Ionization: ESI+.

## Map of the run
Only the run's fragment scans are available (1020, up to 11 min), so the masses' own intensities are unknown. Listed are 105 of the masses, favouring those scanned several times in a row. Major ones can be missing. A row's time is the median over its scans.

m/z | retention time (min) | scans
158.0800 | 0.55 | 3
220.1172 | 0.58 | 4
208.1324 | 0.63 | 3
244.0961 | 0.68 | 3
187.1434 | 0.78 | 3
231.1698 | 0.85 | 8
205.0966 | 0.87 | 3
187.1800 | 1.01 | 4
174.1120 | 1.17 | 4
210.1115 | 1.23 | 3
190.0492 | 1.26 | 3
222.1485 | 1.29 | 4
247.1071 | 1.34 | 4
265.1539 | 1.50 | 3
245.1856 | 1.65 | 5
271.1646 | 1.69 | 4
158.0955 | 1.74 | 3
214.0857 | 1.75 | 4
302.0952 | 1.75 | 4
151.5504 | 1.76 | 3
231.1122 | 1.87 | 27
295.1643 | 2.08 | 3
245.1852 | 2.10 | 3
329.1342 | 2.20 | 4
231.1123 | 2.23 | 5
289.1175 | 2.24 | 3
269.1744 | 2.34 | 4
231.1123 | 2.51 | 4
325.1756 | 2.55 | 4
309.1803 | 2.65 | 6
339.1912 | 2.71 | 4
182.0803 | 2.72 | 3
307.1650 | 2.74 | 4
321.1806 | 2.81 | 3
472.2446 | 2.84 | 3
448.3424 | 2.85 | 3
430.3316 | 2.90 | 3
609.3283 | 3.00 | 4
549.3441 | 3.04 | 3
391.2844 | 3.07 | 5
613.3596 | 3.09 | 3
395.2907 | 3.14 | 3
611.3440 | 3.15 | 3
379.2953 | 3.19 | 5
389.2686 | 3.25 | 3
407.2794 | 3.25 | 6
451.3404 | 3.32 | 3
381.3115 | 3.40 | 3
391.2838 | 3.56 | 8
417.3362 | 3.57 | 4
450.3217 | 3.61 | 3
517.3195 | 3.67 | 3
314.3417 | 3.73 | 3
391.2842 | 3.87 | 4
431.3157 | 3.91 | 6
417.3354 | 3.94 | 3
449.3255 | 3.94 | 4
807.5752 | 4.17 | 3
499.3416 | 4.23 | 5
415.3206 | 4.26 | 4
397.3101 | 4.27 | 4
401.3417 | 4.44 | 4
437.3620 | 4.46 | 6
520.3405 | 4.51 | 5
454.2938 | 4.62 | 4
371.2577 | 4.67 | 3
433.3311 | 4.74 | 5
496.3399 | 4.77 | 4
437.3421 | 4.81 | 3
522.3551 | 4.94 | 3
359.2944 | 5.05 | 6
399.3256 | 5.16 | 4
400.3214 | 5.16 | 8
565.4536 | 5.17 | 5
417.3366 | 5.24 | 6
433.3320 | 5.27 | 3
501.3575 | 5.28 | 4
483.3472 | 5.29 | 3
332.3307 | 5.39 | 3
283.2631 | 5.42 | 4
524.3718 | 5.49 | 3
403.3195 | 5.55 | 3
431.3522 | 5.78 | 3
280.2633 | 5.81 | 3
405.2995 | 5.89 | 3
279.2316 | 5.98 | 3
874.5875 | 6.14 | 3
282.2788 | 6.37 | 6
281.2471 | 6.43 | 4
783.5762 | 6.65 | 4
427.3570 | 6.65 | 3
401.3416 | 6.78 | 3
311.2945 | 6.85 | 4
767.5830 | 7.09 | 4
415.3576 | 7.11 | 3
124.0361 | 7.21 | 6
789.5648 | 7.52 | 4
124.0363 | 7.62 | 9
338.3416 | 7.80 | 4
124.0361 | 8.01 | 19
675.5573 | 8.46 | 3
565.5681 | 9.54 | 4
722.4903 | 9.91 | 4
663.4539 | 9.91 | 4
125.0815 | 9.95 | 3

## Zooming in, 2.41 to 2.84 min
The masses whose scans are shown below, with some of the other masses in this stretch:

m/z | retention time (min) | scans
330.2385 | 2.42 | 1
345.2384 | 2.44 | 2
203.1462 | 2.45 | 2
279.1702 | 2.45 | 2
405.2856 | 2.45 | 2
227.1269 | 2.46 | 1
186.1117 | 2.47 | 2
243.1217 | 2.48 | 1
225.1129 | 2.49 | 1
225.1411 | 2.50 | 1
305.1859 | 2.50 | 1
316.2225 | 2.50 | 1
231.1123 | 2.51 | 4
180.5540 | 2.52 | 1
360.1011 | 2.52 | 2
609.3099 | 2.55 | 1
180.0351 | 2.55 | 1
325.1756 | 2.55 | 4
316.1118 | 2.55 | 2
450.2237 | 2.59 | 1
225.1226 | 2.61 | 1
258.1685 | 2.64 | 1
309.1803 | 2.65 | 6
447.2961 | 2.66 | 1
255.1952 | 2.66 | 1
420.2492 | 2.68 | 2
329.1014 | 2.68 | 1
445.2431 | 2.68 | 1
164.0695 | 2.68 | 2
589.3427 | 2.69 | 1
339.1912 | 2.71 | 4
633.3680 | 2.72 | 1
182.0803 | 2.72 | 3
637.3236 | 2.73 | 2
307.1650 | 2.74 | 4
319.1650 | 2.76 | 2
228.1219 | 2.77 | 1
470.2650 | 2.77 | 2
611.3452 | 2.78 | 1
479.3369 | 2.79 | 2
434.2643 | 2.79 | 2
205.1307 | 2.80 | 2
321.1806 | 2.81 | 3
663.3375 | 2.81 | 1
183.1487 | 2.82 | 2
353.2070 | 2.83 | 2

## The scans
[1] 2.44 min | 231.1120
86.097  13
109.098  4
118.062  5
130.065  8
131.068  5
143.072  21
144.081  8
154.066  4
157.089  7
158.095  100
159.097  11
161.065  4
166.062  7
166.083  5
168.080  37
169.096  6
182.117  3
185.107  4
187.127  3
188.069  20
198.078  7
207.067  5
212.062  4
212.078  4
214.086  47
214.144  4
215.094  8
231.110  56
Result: Formula C13H14N2O2, ion [M+H]+. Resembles Tetrahydroharman-3-carboxylic acid (CC1NC(C(=O)O)Cc2c1[nH]c1ccccc21) but not peak for peak; possibly an isomer. Class: Harmala alkaloids.
Peak formulas, by exact mass: 130.065 = C9H8N+ (C4H7NO2 lost); 143.072 = C10H9N+•; 144.081 = C10H10N+ (C3H5NO2 lost); 158.095 = C11H12N+ (C2H3NO2 lost); 168.080 = C12H10N+ (CH5NO2 lost); 188.069 = C11H10NO2+ (C2H5N lost); 214.086 = C13H12NO2+ (NH3 lost); 231.110 = C13H15N2O2+ (precursor)

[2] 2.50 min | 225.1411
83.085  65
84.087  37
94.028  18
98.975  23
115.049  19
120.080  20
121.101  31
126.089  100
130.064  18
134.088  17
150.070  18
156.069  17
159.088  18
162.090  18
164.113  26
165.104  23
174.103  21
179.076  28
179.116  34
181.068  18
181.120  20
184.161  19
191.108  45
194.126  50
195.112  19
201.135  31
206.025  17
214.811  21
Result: Fragments with one fitting formula: 121.101 C9H13+, 120.080 C8H10N+, 83.085 C6H11+. Often a marker: 120.080 (phenylalanine immonium); isomers are possible.

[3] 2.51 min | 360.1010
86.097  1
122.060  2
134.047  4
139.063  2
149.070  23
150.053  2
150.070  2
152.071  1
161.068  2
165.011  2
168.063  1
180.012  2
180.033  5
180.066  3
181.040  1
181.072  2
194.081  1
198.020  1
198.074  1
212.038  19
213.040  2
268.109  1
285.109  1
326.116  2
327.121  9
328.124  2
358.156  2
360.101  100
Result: [M+H]+ of C17H17N3O4S. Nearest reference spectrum Omeprazole sulfide 5-carboxylic acid, COc1c(C(=O)O)cnc(CSc2nc3cc(OC)ccc3[nH]2)c1C; the fit is partial, so an isomer is as likely.
Peak formulas, by exact mass: 122.060 = C7H8NO+; 134.047 = C7H6N2O+•; 149.070 = C8H9N2O+; 165.011 = C7H5N2OS+ (C10H13NO3 lost); 181.072 = C9H11NO3+•; 212.038 = C9H10NO3S+ (C8H8N2O lost); 327.121 = C17H17N3O4+•; 360.101 = C17H18N3O4S+ (precursor)

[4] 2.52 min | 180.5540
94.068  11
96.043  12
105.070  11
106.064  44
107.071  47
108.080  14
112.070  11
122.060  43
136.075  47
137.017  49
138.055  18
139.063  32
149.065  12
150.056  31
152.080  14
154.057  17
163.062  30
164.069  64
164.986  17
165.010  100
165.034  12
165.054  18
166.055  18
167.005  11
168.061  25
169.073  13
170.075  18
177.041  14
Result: No confident match or formula.

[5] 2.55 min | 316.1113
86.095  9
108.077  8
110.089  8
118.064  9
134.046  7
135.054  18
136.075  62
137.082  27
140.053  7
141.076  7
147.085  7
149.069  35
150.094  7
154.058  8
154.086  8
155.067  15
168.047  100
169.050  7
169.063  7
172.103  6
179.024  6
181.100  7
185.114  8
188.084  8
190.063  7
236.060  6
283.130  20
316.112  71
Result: Likely Omeprazole 4-desmethylthioether, COc1ccc2nc(SCc3[nH]cc(C)c(=O)c3C)[nH]c2c1 (C16H17N3O2S, [M+H]+). Class: Benzimidazoles.
Peak formulas, by exact mass: 86.095 = C5H12N+; 118.064 = C8H8N+ (C8H10N2O2S lost); 135.054 = C7H7N2O+ (C9H11NOS lost); 136.075 = C8H10NO+ (C8H8N2OS lost); 137.082 = C8H11NO+•; 140.053 = C7H10NS+ (C9H8N2O2 lost); 154.086 = C8H12NO2+ (C8H6N2S lost); 168.047 = C8H10NOS+ (C8H8N2O lost); 181.100 = C14H13+ (C2H5N3O2S lost); 190.063 = C6H12N3O2S+ (C10H6 lost); 283.130 = C16H17N3O2+•; 316.112 = C16H18N3O2S+ (precursor)
Structure candidates for C16H17N3O2S [M+H]+, most likely first: 79% Omeprazole 4-desmethylthioether, COc1ccc2nc(SCc3[nH]cc(C)c(=O)c3C)[nH]c2c1; 5% 5-O-Desmethyl Omeprazole Sulfide, COc1c(C)cnc(CSc2nc3ccc(O)cc3[nH]2)c1C; 16% none of these

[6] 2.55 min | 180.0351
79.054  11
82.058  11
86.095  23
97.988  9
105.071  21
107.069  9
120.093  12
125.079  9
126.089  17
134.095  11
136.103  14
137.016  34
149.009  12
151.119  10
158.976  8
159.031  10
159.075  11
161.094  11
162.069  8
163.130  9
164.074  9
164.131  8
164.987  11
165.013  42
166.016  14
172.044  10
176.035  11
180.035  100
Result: Losses from the precursor: H3PO4 to 82.058.

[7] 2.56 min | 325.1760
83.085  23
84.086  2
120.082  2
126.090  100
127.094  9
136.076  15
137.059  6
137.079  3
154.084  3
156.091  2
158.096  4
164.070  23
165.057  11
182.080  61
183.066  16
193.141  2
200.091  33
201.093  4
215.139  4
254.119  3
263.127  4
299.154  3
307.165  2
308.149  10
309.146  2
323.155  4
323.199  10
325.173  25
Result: Ion formula probably C16H25N2O5+.
Peak formulas, by exact mass: 83.085 = C6H11+; 126.090 = C7H12NO+ (C9H13NO4 lost); 136.076 = C8H10NO+ (C8H15NO4 lost); 137.059 = C8H9O2+ (C8H16N2O3 lost); 158.096 = C11H12N+ (C5H13NO5 lost); 164.070 = C9H10NO2+ (C7H15NO3 lost); 165.057 = C12H7N+•; 182.080 = C9H12NO3+ (C7H13NO2 lost); 200.091 = C9H14NO4+ (C7H11NO lost); 215.139 = C10H19N2O3+ (C6H6O2 lost); 308.149 = C16H22NO5+ (NH3 lost); 325.173 = C16H25N2O5+ (precursor)

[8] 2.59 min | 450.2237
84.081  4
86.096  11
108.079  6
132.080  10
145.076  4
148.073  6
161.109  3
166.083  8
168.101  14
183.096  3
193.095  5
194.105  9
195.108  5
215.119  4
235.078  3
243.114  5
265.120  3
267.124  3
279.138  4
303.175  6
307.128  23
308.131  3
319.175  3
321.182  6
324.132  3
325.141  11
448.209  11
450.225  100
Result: Fragments with one fitting formula: 132.080 C9H10N+, 86.096 C5H12N+, 84.081 C5H10N+. Often a marker: 86.096 (leucine or isoleucine immonium), 84.081 (lysine or pipecolate immonium); isomers are possible.

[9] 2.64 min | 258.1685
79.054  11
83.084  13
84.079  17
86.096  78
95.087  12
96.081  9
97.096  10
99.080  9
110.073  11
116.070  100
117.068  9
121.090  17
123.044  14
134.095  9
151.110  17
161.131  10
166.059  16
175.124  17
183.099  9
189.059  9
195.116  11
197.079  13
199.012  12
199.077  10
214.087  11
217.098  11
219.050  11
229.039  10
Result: Fragments with one fitting formula: 116.070 C5H10NO2+, 96.081 C6H10N+, 86.096 C5H12N+, 79.054 C6H7+. Often a marker: 86.096 (leucine or isoleucine immonium); isomers are possible.

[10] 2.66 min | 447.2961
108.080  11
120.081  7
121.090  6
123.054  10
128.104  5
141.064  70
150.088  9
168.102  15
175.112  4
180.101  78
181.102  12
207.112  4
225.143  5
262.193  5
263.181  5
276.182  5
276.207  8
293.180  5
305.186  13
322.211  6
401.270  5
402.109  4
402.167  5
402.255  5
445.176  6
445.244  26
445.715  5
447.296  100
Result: Fragments with one fitting formula: 120.081 C8H10N+, 108.080 C7H10N+.

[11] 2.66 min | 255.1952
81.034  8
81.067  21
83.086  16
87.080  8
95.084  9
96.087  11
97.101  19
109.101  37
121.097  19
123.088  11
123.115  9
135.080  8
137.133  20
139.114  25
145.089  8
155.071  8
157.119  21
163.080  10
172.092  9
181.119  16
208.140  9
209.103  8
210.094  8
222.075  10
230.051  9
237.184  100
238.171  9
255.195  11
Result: Ion formula C15H27O3+; adduct and structure open.
Peak formulas, by exact mass: 81.034 = C5H5O+ (C10H22O2 lost); 83.086 = C6H11+ (C9H16O3 lost); 87.080 = C5H11O+ (C10H16O2 lost); 97.101 = C7H13+ (C8H14O3 lost); 109.101 = C8H13+ (C7H14O3 lost); 135.080 = C9H11O+; 237.184 = C15H25O2+ (H2O lost); 255.195 = C15H27O3+ (precursor)

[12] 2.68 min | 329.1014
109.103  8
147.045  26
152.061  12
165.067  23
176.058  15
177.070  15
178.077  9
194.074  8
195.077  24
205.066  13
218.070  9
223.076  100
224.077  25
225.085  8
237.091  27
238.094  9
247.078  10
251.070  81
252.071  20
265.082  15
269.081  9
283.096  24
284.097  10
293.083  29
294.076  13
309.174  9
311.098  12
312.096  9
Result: Ion formula C18H17O6+; adduct and structure open. This scan alone may not settle the call.
Peak formulas, by exact mass: 152.061 = C12H8+•; 177.070 = C14H9+ (C4H8O6 lost); 223.076 = C15H11O2+ (C3H6O4 lost); 237.091 = C16H13O2+ (C2H4O4 lost); 251.070 = C16H11O3+ (C2H6O3 lost); 269.081 = C16H13O4+ (C2H4O2 lost); 283.096 = C17H15O4+ (CH2O2 lost)

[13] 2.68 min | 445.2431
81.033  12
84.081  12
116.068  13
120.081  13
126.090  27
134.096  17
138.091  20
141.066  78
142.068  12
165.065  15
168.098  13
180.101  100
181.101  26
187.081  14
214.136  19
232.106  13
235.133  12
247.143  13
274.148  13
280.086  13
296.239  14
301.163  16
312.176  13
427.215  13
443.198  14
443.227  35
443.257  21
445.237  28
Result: Fragments with one fitting formula: 138.091 C8H12NO+, 134.096 C9H12N+, 120.081 C8H10N+, 84.081 C5H10N+.

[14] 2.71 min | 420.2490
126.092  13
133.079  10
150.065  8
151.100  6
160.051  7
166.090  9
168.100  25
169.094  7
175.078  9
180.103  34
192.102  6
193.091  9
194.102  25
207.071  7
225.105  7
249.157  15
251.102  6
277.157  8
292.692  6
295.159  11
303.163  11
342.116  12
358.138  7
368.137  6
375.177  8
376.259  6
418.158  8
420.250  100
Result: Losses from the precursor: CO2 to 376.259.

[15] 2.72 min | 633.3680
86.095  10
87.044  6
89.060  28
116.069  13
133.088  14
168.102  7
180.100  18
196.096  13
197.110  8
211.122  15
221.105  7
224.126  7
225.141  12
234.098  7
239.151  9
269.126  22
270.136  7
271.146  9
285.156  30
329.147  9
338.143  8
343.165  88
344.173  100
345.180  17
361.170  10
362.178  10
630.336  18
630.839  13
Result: Fragments with one fitting formula: 89.060 C4H9O2+, 87.044 C4H7O2+. Often a marker: 89.060 (polyethylene glycol unit); isomers are possible.

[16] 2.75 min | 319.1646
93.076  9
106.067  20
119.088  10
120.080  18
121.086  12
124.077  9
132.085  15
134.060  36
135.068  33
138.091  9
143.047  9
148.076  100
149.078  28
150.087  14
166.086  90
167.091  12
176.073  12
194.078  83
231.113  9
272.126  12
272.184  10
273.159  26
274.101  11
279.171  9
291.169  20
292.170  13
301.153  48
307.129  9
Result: C17H23N2O4+; most likely C17H22N2O4 as [M+H]+. No structure assigned.
Peak formulas, by exact mass: 120.080 = C8H10N+ (C9H13NO4 lost); 121.086 = C5H13O3+ (C12H10N2O lost); 134.060 = C8H8NO+ (C9H15NO3 lost); 135.068 = C8H9NO+•; 138.091 = C8H12NO+ (C9H11NO3 lost); 148.076 = C9H10NO+ (C8H13NO3 lost); 166.086 = C9H12NO2+ (C8H11NO2 lost); 231.113 = C13H15N2O2+ (C4H8O2 lost); 272.126 = C16H18NO3+ (CH5NO lost); 273.159 = C16H21N2O2+ (CH2O2 lost); 291.169 = C16H23N2O3+ (CO lost); 301.153 = C17H21N2O3+ (H2O lost)

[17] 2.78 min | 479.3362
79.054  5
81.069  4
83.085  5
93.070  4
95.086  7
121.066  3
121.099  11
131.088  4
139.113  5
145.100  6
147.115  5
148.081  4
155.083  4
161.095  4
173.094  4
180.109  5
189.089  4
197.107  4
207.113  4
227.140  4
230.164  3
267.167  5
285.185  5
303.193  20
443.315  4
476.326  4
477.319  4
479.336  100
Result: Losses from the precursor: 2 H2O to 443.315. Fragments with one fitting formula: 145.100 C11H13+, 93.070 C7H9+, 83.085 C6H11+, 79.054 C6H7+.

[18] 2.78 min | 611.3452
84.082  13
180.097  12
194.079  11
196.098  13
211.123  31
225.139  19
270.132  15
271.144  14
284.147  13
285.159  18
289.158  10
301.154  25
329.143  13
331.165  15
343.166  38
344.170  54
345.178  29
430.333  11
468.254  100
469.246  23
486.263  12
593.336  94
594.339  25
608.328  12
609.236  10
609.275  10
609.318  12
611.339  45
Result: C33H47N4O7+; most likely C33H46N4O7 as [M+H]+. No structure assigned. Class: Tetrapyrroles and derivatives.
Peak formulas, by exact mass: 180.097 = C5H14N3O4+; 196.098 = C13H12N2+•; 211.123 = C14H15N2+; 270.132 = C13H20NO5+; 271.144 = C16H19N2O2+; 284.147 = C12H20N4O4+•; 285.159 = C17H21N2O2+; 289.158 = C21H21O+; 301.154 = C17H21N2O3+; 329.143 = C13H21N4O6+; 331.165 = C18H23N2O4+; 344.170 = C16H26NO7+; 345.178 = C19H25N2O4+; 430.333 = C30H42N2+•; 468.254 = C31H34NO3+; 486.263 = C31H36NO4+; 611.339 = C33H47N4O7+ (precursor)

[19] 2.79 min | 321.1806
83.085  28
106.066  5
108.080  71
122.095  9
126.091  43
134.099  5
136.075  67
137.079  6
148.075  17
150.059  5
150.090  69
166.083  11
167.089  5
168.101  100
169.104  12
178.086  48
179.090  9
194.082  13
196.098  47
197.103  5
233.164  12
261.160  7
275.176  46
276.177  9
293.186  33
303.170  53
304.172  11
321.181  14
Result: Ion formula C17H25N2O4+; adduct and structure open.
Peak formulas, by exact mass: 83.085 = C6H11+; 108.080 = C7H10N+; 126.091 = C7H12NO+ (C10H13NO3 lost); 136.075 = C8H10NO+ (C9H15NO3 lost); 148.075 = C9H10NO+ (C8H15NO3 lost); 150.090 = C9H12NO+ (C8H13NO3 lost); 168.101 = C9H14NO2+ (C8H11NO2 lost); 178.086 = C10H12NO2+ (C7H13NO2 lost); 233.164 = C14H21N2O+ (C3H4O3 lost); 261.160 = C15H21N2O2+ (C2H4O2 lost); 275.176 = C16H23N2O2+ (CH2O2 lost); 293.186 = C16H25N2O3+ (CO lost); 303.170 = C17H23N2O3+ (H2O lost); 321.181 = C17H25N2O4+ (precursor)

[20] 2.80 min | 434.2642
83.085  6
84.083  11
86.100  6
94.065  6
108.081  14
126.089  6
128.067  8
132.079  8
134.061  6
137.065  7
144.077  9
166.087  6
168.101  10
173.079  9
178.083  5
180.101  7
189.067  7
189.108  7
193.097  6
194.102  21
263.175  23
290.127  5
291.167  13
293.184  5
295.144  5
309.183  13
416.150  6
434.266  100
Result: Fragments with one fitting formula: 166.087 C9H12NO2+, 94.065 C6H8N+, 83.085 C6H11+.

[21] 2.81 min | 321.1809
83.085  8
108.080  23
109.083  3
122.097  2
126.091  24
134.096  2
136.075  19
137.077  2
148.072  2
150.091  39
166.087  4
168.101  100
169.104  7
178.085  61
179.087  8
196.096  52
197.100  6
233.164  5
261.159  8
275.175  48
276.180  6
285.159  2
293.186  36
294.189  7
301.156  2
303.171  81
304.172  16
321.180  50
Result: Ion formula C17H25N2O4+; adduct and structure open.
Peak formulas, by exact mass: 83.085 = C6H11+; 108.080 = C7H10N+; 126.091 = C7H12NO+ (C10H13NO3 lost); 136.075 = C8H10NO+ (C9H15NO3 lost); 150.091 = C9H12NO+ (C8H13NO3 lost); 168.101 = C9H14NO2+ (C8H11NO2 lost); 178.085 = C10H12NO2+ (C7H13NO2 lost); 196.096 = C10H14NO3+ (C7H11NO lost); 233.164 = C14H21N2O+ (C3H4O3 lost); 261.159 = C15H21N2O2+ (C2H4O2 lost); 275.175 = C16H23N2O2+ (CH2O2 lost); 293.186 = C16H25N2O3+ (CO lost); 303.171 = C17H23N2O3+ (H2O lost); 321.180 = C17H25N2O4+ (precursor)

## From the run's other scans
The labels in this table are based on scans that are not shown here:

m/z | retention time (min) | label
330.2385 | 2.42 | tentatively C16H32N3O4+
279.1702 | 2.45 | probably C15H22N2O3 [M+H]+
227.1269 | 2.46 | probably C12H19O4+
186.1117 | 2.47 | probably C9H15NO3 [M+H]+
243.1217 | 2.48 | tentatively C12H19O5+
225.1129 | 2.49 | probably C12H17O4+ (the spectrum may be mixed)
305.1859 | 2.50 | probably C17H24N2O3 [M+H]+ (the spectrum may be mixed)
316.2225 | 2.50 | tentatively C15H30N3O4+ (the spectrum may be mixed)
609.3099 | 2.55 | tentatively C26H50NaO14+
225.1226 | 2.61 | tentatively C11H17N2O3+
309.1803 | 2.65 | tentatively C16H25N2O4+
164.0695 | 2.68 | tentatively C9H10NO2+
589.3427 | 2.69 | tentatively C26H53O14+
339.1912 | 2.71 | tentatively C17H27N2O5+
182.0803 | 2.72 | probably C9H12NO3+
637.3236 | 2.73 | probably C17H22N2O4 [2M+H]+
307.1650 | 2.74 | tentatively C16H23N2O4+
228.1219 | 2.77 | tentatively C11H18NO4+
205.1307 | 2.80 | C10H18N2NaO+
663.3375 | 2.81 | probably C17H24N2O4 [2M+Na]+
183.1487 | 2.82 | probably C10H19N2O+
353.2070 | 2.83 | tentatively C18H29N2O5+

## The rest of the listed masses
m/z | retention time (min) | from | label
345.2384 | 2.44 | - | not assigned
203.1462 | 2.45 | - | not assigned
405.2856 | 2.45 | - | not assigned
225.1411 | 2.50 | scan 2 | not assigned
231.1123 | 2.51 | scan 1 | tentatively Tetrahydroharman-3-carboxylic acid or an isomer, C13H14N2O2 [M+H]+
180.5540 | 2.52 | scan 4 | not assigned
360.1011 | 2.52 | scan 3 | tentatively Omeprazole sulfide 5-carboxylic acid or an isomer, C17H17N3O4S [M+H]+
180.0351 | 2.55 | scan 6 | not assigned
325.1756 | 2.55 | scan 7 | tentatively C16H25N2O5+
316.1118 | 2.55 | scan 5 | likely Omeprazole 4-desmethylthioether, C16H17N3O2S [M+H]+
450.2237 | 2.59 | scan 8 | not assigned
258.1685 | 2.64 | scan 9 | not assigned
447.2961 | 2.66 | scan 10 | not assigned
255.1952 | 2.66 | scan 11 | C15H27O3+
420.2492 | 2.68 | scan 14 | not assigned
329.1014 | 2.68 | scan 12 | probably C18H17O6+
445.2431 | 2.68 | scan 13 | not assigned
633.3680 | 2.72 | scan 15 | not assigned
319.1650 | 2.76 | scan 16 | probably C17H22N2O4 [M+H]+
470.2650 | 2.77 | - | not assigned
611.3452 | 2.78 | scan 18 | probably C33H46N4O7 [M+H]+
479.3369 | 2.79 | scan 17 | not assigned
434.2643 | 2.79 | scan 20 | not assigned
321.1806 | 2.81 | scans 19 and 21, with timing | probably [M+H]+ of the molecule that gives 663.3375 (C17H24N2O4)

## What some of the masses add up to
- At 2.81 min, 2 masses probably come from one molecule, C17H24N2O4: 663.3375 [2M+Na]+ and 321.1806 [M+H]+.